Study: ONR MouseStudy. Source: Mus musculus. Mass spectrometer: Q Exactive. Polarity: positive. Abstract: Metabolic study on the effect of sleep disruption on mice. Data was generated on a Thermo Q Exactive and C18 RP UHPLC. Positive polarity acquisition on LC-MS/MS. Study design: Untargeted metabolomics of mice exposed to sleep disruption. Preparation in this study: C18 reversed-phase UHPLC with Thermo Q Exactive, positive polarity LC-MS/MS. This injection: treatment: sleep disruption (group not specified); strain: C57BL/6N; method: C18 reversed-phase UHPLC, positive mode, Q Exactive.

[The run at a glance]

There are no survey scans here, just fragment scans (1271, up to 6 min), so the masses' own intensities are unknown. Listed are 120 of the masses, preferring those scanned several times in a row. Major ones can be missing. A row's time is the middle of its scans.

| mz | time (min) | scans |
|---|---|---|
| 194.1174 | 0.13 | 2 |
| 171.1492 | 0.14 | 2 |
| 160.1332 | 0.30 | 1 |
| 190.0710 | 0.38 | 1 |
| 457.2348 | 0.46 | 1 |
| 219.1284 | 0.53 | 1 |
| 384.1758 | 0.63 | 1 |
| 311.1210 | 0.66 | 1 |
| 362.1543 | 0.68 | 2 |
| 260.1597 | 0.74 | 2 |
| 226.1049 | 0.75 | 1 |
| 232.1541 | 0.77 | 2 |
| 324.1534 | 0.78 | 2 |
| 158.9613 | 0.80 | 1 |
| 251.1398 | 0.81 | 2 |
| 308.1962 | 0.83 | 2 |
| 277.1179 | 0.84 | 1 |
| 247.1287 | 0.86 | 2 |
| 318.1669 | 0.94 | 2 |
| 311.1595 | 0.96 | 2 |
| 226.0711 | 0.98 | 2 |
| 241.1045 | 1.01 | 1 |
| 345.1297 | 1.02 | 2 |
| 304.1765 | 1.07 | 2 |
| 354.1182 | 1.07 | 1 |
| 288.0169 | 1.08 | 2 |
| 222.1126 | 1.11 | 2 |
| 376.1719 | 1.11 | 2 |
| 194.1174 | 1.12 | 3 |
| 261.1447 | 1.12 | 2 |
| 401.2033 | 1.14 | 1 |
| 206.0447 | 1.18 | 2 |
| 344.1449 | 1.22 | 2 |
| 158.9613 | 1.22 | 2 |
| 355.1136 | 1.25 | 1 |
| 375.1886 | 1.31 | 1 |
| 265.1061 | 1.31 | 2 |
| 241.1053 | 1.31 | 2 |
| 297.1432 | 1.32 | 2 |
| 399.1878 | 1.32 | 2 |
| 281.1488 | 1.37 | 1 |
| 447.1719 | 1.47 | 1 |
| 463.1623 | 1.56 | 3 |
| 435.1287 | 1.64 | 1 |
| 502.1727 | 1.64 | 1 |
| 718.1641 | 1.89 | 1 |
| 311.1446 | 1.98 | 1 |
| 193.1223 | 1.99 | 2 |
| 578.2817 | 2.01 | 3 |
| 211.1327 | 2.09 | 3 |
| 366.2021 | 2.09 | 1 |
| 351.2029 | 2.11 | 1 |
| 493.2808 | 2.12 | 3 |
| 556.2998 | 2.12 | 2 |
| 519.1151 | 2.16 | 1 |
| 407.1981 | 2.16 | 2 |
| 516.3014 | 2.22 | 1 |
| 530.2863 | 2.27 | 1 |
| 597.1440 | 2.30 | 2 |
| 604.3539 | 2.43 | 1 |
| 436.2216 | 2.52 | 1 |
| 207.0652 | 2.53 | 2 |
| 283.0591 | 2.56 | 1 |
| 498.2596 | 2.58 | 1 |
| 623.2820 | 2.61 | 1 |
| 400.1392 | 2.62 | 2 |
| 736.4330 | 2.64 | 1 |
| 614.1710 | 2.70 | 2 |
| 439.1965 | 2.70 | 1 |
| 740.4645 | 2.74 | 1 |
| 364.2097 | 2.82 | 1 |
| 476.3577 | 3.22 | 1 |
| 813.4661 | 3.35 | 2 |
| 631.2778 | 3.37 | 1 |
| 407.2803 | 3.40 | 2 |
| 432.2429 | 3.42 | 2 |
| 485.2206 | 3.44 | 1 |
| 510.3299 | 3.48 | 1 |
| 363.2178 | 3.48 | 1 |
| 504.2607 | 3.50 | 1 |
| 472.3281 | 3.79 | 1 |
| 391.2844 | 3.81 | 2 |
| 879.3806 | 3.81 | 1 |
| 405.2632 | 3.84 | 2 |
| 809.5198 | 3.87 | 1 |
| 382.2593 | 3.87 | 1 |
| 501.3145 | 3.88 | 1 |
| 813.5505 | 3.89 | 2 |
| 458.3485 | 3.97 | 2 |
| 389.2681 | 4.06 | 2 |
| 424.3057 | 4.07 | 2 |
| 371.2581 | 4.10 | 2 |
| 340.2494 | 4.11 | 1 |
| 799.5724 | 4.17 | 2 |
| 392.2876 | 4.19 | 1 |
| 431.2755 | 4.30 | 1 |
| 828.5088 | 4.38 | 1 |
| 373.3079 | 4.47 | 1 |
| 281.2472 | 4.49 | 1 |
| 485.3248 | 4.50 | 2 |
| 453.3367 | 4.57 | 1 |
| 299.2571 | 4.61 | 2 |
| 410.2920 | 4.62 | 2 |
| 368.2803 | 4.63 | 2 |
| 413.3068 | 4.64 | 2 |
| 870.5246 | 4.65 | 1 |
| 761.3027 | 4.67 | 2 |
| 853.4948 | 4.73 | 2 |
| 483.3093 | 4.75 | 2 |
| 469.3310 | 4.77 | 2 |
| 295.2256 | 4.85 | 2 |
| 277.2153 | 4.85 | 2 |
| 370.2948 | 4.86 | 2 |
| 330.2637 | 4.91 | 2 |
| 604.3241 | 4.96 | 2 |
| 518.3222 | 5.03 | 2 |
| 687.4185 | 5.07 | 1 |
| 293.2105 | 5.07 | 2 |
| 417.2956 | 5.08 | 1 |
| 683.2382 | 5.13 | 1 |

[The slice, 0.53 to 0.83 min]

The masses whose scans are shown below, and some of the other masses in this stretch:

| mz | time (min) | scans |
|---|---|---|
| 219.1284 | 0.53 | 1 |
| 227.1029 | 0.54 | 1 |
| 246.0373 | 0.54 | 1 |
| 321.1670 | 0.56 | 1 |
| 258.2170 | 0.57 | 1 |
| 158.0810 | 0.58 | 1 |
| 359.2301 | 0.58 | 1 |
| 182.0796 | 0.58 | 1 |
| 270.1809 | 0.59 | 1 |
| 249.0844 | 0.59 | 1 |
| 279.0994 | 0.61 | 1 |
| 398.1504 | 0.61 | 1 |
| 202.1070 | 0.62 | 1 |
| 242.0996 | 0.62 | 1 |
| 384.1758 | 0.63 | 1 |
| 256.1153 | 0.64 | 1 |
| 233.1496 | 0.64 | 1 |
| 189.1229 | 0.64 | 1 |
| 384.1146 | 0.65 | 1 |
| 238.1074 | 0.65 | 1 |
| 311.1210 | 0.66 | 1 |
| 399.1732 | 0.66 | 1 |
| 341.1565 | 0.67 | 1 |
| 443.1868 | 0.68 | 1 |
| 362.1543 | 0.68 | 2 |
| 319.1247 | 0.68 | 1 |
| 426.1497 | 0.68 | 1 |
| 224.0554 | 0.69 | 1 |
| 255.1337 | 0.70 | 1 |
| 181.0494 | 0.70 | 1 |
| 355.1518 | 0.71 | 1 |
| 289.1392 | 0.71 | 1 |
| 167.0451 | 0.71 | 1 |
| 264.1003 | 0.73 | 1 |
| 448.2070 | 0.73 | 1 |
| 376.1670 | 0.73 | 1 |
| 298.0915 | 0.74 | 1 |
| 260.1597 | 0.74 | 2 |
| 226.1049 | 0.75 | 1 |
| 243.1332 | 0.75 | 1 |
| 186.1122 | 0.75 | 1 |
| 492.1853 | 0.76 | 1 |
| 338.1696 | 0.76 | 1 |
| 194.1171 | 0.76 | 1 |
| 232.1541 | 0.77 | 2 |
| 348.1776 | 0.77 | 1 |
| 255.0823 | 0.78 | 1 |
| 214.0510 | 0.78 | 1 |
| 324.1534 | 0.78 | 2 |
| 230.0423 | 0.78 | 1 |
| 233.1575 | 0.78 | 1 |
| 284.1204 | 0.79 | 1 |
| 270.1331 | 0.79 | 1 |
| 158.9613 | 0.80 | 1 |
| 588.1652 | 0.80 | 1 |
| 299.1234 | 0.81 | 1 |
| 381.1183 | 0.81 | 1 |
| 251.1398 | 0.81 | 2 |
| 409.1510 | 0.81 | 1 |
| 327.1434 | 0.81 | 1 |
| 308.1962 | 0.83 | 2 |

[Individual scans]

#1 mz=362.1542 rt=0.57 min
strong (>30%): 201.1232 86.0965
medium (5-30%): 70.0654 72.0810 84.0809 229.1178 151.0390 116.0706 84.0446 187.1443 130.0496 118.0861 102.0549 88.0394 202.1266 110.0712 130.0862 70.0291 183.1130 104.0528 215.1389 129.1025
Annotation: C14H24N3O8+; most likely C14H23N3O8 as [M+H]+. No structure assigned. Estimated probability 0.96.
Annotated peaks:
70.0291 C3H4NO+
70.0654 C4H8N+
72.0810 C4H10N+
84.0446 C4H6NO+
84.0809 C5H10N+
86.0965 C5H12N+
88.0394 C3H6NO2+
102.0549 C4H8NO2+
110.0712 C5H8N3+
116.0706 C5H10NO2+
118.0861 C5H12NO2+
129.1025 C6H13N2O+
130.0496 C5H8NO3+
130.0862 C6H12NO2+
151.0390 C8H7O3+
183.1130 C9H15N2O2+
187.1443 C9H19N2O2+
201.1232 C9H17N2O3+
215.1389 C10H19N2O3+
229.1178 C10H17N2O4+

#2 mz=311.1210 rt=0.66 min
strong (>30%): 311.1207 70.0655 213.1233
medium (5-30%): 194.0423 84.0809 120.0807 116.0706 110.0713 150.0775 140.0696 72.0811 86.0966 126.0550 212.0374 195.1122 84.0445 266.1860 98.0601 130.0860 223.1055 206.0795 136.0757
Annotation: Ion formula probably C12H20N2NaO6+. Another ion of the same compound would help confirm this. Estimated probability 0.83.
Annotated peaks:
70.0655 C4H8N+
72.0811 C4H10N+
84.0445 C4H6NO+
84.0809 C5H10N+
86.0966 C5H12N+
98.0601 C5H8NO+
116.0706 C5H10NO2+
120.0807 C8H10N+
126.0550 C6H8NO2+
130.0860 C6H12NO2+
136.0757 C8H10NO+
194.0423 C7H9NNaO4+
195.1122 C10H15N2O2+
206.0795 C9H13NNaO3+
213.1233 C10H17N2O3+ (loss of C2H3NaO3)
223.1055 C9H16N2NaO3+ (loss of C3H4O3)
311.1207 precursor

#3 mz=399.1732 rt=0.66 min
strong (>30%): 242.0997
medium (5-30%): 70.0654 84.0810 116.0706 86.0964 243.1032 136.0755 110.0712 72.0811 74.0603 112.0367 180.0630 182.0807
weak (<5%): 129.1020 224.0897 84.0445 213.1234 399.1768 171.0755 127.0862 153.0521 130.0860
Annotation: C16H28N2NaO8+; most likely C16H28N2O8 as [M+Na]+. No structure assigned. Another ion of the same compound would help confirm this. Estimated probability 0.76.
Annotated peaks:
70.0654 C4H8N+
72.0811 C4H10N+
74.0603 C3H8NO+
84.0445 C4H6NO+
84.0810 C5H10N+
86.0964 C5H12N+
112.0367 C3H7NNaO2+
116.0706 C5H10NO2+
129.1020 C6H13N2O+
136.0755 C8H10NO+
180.0630 C7H11NNaO3+
182.0807 C9H12NO3+
213.1234 C10H17N2O3+
224.0897 C9H15NNaO4+
242.0997 C9H17NNaO5+
399.1768 precursor

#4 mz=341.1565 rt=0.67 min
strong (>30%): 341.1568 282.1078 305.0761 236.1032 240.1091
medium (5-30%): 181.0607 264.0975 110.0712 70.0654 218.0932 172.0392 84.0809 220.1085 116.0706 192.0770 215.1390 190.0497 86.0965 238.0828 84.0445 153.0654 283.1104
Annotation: Small ions: 116.0706 C5H10NO2+, 110.0712 C5H8N3+, 86.0965 C5H12N+, 84.0809 C5H10N+, 84.0445 C4H6NO+, 70.0654 C4H8N+.

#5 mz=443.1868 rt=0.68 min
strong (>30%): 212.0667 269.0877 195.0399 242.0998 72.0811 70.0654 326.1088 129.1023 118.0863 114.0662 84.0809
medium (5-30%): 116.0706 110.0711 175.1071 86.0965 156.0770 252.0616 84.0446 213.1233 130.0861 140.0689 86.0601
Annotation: C17H27N6O8+; most likely C17H26N6O8 as [M+H]+. No structure assigned. Estimated probability 0.88.
Annotated peaks:
70.0654 C4H8N+
72.0811 C4H10N+
84.0446 C4H6NO+
84.0809 C5H10N+
86.0601 C4H8NO+
86.0965 C5H12N+
110.0711 C5H8N3+
114.0662 C4H8N3O+
116.0706 C5H10NO2+
118.0863 C5H12NO2+
129.1023 C6H13N2O+
130.0861 C6H12NO2+
140.0689 C5H8N4O+•
156.0770 C6H10N3O2+
175.1071 C7H15N2O3+
195.0399 C8H7N2O4+
212.0667 C8H10N3O4+
213.1233 C10H17N2O3+
252.0616 C10H10N3O5+
269.0877 C10H13N4O5+
326.1088 C12H16N5O6+

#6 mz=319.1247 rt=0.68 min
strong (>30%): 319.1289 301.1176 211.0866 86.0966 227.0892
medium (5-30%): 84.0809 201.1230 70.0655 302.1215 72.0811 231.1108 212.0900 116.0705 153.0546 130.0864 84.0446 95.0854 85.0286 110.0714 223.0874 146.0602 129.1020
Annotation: Small ions: 130.0864 C6H12NO2+, 116.0705 C5H10NO2+, 95.0854 C7H11+, 86.0966 C5H12N+, 85.0286 C4H5O2+, 84.0809 C5H10N+, 84.0446 C4H6NO+, 72.0811 C4H10N+, 70.0655 C4H8N+.

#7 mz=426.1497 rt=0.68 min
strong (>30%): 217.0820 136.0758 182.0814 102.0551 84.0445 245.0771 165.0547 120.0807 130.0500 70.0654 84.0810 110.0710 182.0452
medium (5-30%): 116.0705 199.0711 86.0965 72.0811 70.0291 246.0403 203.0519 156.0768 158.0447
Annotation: Tentatively Asp-Glu-Tyr, NC(CC(=O)O)C(=O)NC(CCC(=O)O)C(=O)NC(Cc1ccc(O)cc1)C(=O)O or a related isomer (C18H23N3O9, [M+H]+). Estimated probability 0.58.
Annotated peaks:
70.0291 C3H4NO+
70.0654 C4H8N+
72.0811 C4H10N+
84.0445 C4H6NO+
84.0810 C5H10N+
86.0965 C5H12N+
102.0551 C4H8NO2+
110.0710 C5H8N3+
116.0705 C5H10NO2+
120.0807 C8H10N+
130.0500 C5H8NO3+
136.0758 C8H10NO+
156.0768 C6H10N3O2+
158.0447 C6H8NO4+
165.0547 C9H9O3+
182.0452 C8H8NO4+
182.0814 C9H12NO3+
199.0711 C8H11N2O4+
203.0519 C3H11N2O8+
217.0820 C8H13N2O5+
245.0771 C9H13N2O6+
246.0403 C12H8NO5+

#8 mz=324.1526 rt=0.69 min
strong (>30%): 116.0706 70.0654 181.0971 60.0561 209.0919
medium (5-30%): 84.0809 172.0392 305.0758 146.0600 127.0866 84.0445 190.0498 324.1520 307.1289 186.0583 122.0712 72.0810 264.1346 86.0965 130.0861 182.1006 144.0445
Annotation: C15H22N3O5+; most likely C15H21N3O5 as [M+H]+. No structure assigned. Estimated probability 0.89.
Annotated peaks:
70.0654 C4H8N+
72.0810 C4H10N+
84.0445 C4H6NO+
84.0809 C5H10N+
86.0965 C5H12N+
116.0706 C5H10NO2+
122.0712 C6H8N3+
127.0866 C6H11N2O+
130.0861 C6H12NO2+
144.0445 C9H6NO+
146.0600 C9H8NO+
172.0392 C10H6NO2+
181.0971 C9H13N2O2+
190.0498 C10H8NO3+
209.0919 C10H13N2O3+
264.1346 C13H18N3O3+ (loss of C2H4O2)
307.1289 C15H19N2O5+ (loss of NH3)
324.1520 precursor
Possible structures (probability):
O=C1CCC(C(=O)N2CCCC2C(=O)N2CCCC2C(=O)O)N1 as [M+H]+ (in silico), p=0.23
Glu-Pro-Pro, NC(CCC(=O)O)C(=O)N1CCCC1C(=O)N1CCCC1C(=O)O as [M+H-H2O]+, p=0.05
other, p=0.72

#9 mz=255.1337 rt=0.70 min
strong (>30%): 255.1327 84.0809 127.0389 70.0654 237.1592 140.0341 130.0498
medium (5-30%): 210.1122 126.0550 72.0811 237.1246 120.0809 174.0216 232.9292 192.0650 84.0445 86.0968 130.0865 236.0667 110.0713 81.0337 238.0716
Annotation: The ion is C12H19N2O4+. Another ion of the same compound would help confirm this. Estimated probability 0.95.
Annotated peaks:
70.0654 C4H8N+
72.0811 C4H10N+
81.0337 C5H5O+
84.0445 C4H6NO+
84.0809 C5H10N+
86.0968 C5H12N+
120.0809 C8H10N+
126.0550 C6H8NO2+
127.0389 C6H7O3+
130.0498 C5H8NO3+
130.0865 C6H12NO2+
140.0341 C6H6NO3+
192.0650 C10H10NO3+
210.1122 C11H16NO3+ (loss of CH3NO)
237.1246 C12H17N2O3+ (loss of H2O)
255.1327 precursor

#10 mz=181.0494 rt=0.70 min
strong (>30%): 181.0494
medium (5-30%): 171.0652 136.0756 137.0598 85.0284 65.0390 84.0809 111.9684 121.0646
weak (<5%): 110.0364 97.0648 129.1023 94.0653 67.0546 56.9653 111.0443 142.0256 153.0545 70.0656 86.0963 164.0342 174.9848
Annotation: Mass differences fit CO to 153.0545, CO2 to 137.0598. Small ions: 111.0443 C6H7O2+, 85.0284 C4H5O2+, 67.0546 C5H7+, 65.0390 C5H5+.

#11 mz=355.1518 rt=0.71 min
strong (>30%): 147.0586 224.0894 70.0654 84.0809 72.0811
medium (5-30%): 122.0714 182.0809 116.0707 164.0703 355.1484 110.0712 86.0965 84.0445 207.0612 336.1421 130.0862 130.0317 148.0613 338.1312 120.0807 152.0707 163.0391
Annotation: Ion formula probably C16H23N2O7+. A better scan would help confirm this. Estimated probability 0.64.
Annotated peaks:
70.0654 C4H8N+
72.0811 C4H10N+
84.0445 C4H6NO+
84.0809 C5H10N+
86.0965 C5H12N+
116.0707 C5H10NO2+
120.0807 C8H10N+
130.0862 C6H12NO2+
152.0707 C8H10NO2+
163.0391 C9H7O3+
164.0703 C9H10NO2+
182.0809 C9H12NO3+
207.0612 C6H11N2O6+
355.1484 precursor

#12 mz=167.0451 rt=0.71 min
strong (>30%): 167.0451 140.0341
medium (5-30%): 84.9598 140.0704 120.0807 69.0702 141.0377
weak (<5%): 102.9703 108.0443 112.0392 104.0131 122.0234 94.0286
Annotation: C7H7N2O3+; most likely C7H6N2O3 as [M+H]+. No structure assigned. Estimated probability 0.97.
Annotated peaks:
140.0341 C6H6NO3+ (loss of HCN)
167.0451 precursor
Possible structures for C7H6N2O3 [M+H]+ (probability):
6-carbamoylpyridine-2-carboxylic acid, NC(=O)c1cccc(C(=O)O)n1, p=0.12
2-carbamoylpyridine-4-carboxylic acid, NC(=O)c1cc(C(=O)O)ccn1, p=0.08
other, p=0.80

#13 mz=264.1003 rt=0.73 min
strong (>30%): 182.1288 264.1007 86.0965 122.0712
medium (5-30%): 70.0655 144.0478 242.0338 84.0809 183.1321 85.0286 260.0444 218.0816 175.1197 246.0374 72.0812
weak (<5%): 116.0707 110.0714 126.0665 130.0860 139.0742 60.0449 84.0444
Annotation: Small ions: 122.0712 C6H8N3+, 86.0965 C5H12N+, 85.0286 C4H5O2+, 84.0809 C5H10N+, 72.0812 C4H10N+, 70.0655 C4H8N+. Ranked ion formulas (unconfirmed): C9H18N3O4S+ 0.10.

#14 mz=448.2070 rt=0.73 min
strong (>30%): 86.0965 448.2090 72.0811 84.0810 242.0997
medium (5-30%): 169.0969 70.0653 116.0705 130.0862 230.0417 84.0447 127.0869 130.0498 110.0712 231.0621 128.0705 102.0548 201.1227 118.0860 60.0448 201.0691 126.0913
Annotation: Small ions: 130.0498 C5H8NO3+, 127.0869 C6H11N2O+, 118.0860 C5H12NO2+, 116.0705 C5H10NO2+, 110.0712 C5H8N3+, 102.0548 C4H8NO2+, 86.0965 C5H12N+, 84.0810 C5H10N+, 84.0447 C4H6NO+, 72.0811 C4H10N+, 70.0653 C4H8N+, 60.0448 C2H6NO+. Ranked ion formulas (unconfirmed): C22H30N3O7+ 0.34.

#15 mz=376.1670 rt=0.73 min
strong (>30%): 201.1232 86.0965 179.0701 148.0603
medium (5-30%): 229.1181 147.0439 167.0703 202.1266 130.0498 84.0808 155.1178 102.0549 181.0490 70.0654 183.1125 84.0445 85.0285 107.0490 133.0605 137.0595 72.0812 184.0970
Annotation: Small ions: 130.0498 C5H8NO3+, 102.0549 C4H8NO2+, 86.0965 C5H12N+, 85.0285 C4H5O2+, 84.0808 C5H10N+, 84.0445 C4H6NO+, 72.0812 C4H10N+, 70.0654 C4H8N+.

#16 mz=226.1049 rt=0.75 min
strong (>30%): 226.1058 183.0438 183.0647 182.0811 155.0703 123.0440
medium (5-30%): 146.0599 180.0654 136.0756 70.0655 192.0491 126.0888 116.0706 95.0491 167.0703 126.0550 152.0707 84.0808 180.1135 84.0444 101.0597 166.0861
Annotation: C9H17NNaO4+; most likely C9H17NO4 as [M+Na]+. No structure assigned. Another ion of the same compound would help confirm this. Estimated probability 0.89.
Annotated peaks:
70.0655 C4H8N+
84.0444 C4H6NO+
84.0808 C5H10N+
95.0491 C6H7O+
101.0597 C5H9O2+
116.0706 C5H10NO2+
123.0440 C7H7O2+
126.0550 C6H8NO2+
126.0888 C5H13NNaO+
136.0756 C8H10NO+
152.0707 C8H10NO2+
155.0703 C8H11O3+
166.0861 C9H12NO2+
167.0703 C9H11O3+
226.1058 precursor

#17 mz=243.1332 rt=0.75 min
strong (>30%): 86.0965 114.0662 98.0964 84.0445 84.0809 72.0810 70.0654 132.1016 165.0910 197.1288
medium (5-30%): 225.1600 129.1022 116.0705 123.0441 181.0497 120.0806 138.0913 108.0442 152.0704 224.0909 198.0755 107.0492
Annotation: C11H19N2O4+; most likely C11H18N2O4 as [M+H]+. No structure assigned. Estimated probability 0.75.
Annotated peaks:
70.0654 C4H8N+
72.0810 C4H10N+
84.0445 C4H6NO+
84.0809 C5H10N+
86.0965 C5H12N+
98.0964 C6H12N+
107.0492 C7H7O+
108.0442 C6H6NO+
120.0806 C8H10N+
123.0441 C7H7O2+
129.1022 C6H13N2O+
132.1016 C6H14NO2+
138.0913 C8H12NO+
152.0704 C8H10NO2+ (loss of C3H9NO2)
165.0910 C10H13O2+ (loss of CH6N2O2)
197.1288 C10H17N2O2+ (loss of CH2O2)
198.0755 C9H12NO4+ (loss of C2H7N)

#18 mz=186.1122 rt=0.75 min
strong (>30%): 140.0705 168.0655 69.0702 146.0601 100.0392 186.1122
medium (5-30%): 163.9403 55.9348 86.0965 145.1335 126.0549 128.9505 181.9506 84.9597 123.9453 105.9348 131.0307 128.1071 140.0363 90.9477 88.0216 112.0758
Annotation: Ion formula probably C9H16NO3+. Some main peaks are unassigned, so the spectrum may be mixed.

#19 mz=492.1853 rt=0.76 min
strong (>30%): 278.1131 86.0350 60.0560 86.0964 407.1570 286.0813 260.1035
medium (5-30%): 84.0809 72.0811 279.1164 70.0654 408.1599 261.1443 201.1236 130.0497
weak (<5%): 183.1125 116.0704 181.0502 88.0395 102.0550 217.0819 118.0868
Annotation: Small ions: 130.0497 C5H8NO3+, 86.0964 C5H12N+, 84.0809 C5H10N+, 72.0811 C4H10N+, 70.0654 C4H8N+.

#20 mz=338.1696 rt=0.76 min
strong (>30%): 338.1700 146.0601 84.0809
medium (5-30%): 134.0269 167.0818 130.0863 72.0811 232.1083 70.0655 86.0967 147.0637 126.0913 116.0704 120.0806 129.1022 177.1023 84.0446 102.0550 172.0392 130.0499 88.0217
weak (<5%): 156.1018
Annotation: Ion formula probably C16H24N3O5+. A better scan would help confirm this. Estimated probability 0.74.
Annotated peaks:
70.0655 C4H8N+
72.0811 C4H10N+
84.0446 C4H6NO+
84.0809 C5H10N+
86.0967 C5H12N+
102.0550 C4H8NO2+
116.0704 C5H10NO2+
120.0806 C8H10N+
126.0913 C7H12NO+
129.1022 C6H13N2O+
130.0499 C5H8NO3+
130.0863 C6H12NO2+
146.0601 C9H8NO+
156.1018 C8H14NO2+
167.0818 C8H11N2O2+
172.0392 C10H6NO2+
177.1023 C10H13N2O+
232.1083 C12H14N3O2+
338.1700 precursor

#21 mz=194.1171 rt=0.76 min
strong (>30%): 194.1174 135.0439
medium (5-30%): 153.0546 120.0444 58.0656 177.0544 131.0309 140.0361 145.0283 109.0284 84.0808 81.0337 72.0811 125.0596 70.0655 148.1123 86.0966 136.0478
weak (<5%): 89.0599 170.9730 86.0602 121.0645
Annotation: C11H16NO2+; most likely C11H15NO2 as [M+H]+. No structure assigned. Estimated probability 0.77.
Annotated peaks:
58.0656 C3H8N+
70.0655 C4H8N+
72.0811 C4H10N+
81.0337 C5H5O+
84.0808 C5H10N+
86.0602 C4H8NO+
86.0966 C5H12N+
109.0284 C6H5O2+ (loss of C5H11N)
120.0444 C7H6NO+ (loss of C4H10O)
121.0645 C8H9O+ (loss of C3H7NO)
125.0596 C7H9O2+ (loss of C4H7N)
135.0439 C8H7O2+ (loss of C3H9N)
148.1123 C10H14N+ (loss of CH2O2)
194.1174 precursor

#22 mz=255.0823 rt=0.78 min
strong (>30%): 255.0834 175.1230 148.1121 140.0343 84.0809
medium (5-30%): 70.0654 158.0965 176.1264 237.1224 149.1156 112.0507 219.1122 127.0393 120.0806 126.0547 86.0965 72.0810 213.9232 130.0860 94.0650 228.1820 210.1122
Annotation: Small ions: 127.0393 C6H7O3+.

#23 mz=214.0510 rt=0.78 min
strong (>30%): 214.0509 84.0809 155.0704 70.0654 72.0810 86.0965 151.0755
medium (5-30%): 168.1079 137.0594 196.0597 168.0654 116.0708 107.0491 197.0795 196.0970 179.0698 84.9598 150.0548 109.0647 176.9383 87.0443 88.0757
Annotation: [M+Na]+ of C7H13NO3S; best candidate, uncertain: 3-(2-acetamidoethylsulfanyl)propanoic acid, CC(=O)NCCSCCC(=O)O. Another ion of the same compound would help confirm this. Estimated probability 0.64.
Annotated peaks:
70.0654 C4H8N+
72.0810 C4H10N+
84.0809 C5H10N+
86.0965 C5H12N+
87.0443 C4H7O2+
88.0757 C4H10NO+
107.0491 C7H7O+
109.0647 C7H9O+
116.0708 C5H10NO2+ (loss of C2H3NaOS)
214.0509 precursor

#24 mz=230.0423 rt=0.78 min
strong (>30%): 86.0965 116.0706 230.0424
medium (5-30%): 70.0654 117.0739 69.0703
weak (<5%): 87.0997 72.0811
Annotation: The ion is C10H9NNaO4+. Another ion of the same compound would help confirm this. Some main peaks are unassigned, so the spectrum may be mixed.

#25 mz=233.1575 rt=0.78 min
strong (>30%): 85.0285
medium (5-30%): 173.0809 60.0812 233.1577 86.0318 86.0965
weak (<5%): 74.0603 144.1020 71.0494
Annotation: The ion is C11H22NO4+. The selected precursor is its M+1 isotope peak. Estimated probability 0.98.

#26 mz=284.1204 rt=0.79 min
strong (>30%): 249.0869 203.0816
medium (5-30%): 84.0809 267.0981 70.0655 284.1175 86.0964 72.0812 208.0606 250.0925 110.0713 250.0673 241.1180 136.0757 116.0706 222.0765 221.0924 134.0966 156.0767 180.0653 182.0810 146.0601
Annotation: Small ions: 116.0706 C5H10NO2+, 86.0964 C5H12N+, 84.0809 C5H10N+, 72.0812 C4H10N+, 70.0655 C4H8N+.

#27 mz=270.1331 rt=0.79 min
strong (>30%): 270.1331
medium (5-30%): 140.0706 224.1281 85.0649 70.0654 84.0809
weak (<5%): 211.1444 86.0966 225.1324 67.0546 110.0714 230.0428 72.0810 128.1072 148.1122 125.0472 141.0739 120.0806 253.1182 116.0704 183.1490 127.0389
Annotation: The ion is C13H20NO5+. Another ion of the same compound would help confirm this. Estimated probability 0.94.
Annotated peaks:
67.0546 C5H7+
70.0654 C4H8N+
72.0810 C4H10N+
84.0809 C5H10N+
85.0649 C5H9O+
86.0966 C5H12N+
116.0704 C5H10NO2+
120.0806 C8H10N+
127.0389 C6H7O3+
128.1072 C7H14NO+
140.0706 C7H10NO2+
148.1122 C10H14N+
224.1281 C12H18NO3+ (loss of CH2O2)
270.1331 precursor

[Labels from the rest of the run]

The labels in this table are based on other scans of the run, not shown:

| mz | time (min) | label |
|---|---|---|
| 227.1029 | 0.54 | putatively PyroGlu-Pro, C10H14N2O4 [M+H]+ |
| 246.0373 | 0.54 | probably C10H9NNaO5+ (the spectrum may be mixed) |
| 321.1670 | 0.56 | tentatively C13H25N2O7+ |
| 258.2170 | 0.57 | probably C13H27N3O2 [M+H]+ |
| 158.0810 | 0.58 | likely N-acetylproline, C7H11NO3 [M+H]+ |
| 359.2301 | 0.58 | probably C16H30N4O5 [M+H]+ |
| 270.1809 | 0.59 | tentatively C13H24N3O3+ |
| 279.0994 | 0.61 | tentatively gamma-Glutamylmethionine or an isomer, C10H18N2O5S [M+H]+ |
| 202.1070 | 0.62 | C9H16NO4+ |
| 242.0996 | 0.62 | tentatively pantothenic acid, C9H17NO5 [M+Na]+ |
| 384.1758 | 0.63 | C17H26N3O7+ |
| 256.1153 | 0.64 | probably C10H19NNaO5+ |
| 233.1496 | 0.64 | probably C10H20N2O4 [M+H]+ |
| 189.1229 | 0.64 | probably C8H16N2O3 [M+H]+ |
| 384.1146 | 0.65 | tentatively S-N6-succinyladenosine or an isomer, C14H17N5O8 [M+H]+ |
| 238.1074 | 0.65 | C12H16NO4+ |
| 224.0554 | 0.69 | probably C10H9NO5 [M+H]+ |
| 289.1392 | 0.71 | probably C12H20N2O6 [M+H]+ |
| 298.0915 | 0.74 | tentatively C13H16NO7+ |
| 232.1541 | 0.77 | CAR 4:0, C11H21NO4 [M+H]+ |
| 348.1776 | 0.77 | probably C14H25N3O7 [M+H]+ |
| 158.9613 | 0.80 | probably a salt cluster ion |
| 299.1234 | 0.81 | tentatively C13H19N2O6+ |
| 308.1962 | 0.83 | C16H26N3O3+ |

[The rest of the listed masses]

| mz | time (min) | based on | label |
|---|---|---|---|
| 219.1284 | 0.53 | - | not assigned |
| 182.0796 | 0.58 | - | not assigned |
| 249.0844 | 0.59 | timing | probably [M+Na]+ of the molecule that gives 227.1029 (putatively PyroGlu-Pro) |
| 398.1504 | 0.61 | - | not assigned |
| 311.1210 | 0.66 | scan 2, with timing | probably [M+Na]+ of the molecule that gives 289.1392 (C12H20N2O6) |
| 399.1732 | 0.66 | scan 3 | probably C16H28N2O8 [M+Na]+ |
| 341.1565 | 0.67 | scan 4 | not assigned |
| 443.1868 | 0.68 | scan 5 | probably C17H26N6O8 [M+H]+ |
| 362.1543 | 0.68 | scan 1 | probably C14H23N3O8 [M+H]+ |
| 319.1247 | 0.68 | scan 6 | not assigned |
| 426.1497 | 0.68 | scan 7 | tentatively Asp-Glu-Tyr or an isomer, C18H23N3O9 [M+H]+ |
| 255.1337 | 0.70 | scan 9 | probably C12H19N2O4+ |
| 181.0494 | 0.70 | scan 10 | not assigned |
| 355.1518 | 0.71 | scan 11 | tentatively C16H23N2O7+ |
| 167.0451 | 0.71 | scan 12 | probably C7H6N2O3 [M+H]+ |
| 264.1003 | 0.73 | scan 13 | not assigned |
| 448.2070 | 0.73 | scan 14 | not assigned |
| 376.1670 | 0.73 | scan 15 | not assigned |
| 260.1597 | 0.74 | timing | probably [M+NH4]+ of the molecule that gives 243.1332 (C11H18N2O4) |
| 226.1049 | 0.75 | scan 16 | probably C9H17NO4 [M+Na]+ |
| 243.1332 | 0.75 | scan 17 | probably C11H18N2O4 [M+H]+ |
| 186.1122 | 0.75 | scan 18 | tentatively C9H16NO3+ (the spectrum may be mixed) |
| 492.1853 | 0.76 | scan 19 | not assigned |
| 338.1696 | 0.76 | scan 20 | tentatively C16H24N3O5+ |
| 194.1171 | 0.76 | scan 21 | probably C11H15NO2 [M+H]+ |
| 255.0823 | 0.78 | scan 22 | not assigned |
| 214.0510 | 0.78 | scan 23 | tentatively 3-(2-acetamidoethylsulfanyl)propanoic acid, C7H13NO3S [M+Na]+ |
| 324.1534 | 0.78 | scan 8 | probably C15H21N3O5 [M+H]+ |
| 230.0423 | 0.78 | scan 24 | probably C10H9NNaO4+ (the spectrum may be mixed) |
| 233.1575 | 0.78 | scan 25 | perhaps an isotope peak of C11H22NO4+ |
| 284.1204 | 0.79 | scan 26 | not assigned |
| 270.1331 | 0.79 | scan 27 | probably C13H20NO5+ |
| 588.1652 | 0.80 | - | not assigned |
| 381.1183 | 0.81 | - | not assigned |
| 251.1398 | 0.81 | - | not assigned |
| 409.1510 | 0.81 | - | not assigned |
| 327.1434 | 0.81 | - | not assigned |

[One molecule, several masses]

- At 0.54 min, 2 masses probably come from one molecule, putatively PyroGlu-Pro (C10H14N2O4): 227.1029 [M+H]+ and 249.0844 [M+Na]+.
- At 0.71 min, 2 masses probably come from one molecule, C12H20N2O6: 289.1392 [M+H]+ and 311.1210 [M+Na]+.
- At 0.75 min, 2 masses probably come from one molecule, C11H18N2O4: 243.1332 [M+H]+ and 260.1597 [M+NH4]+.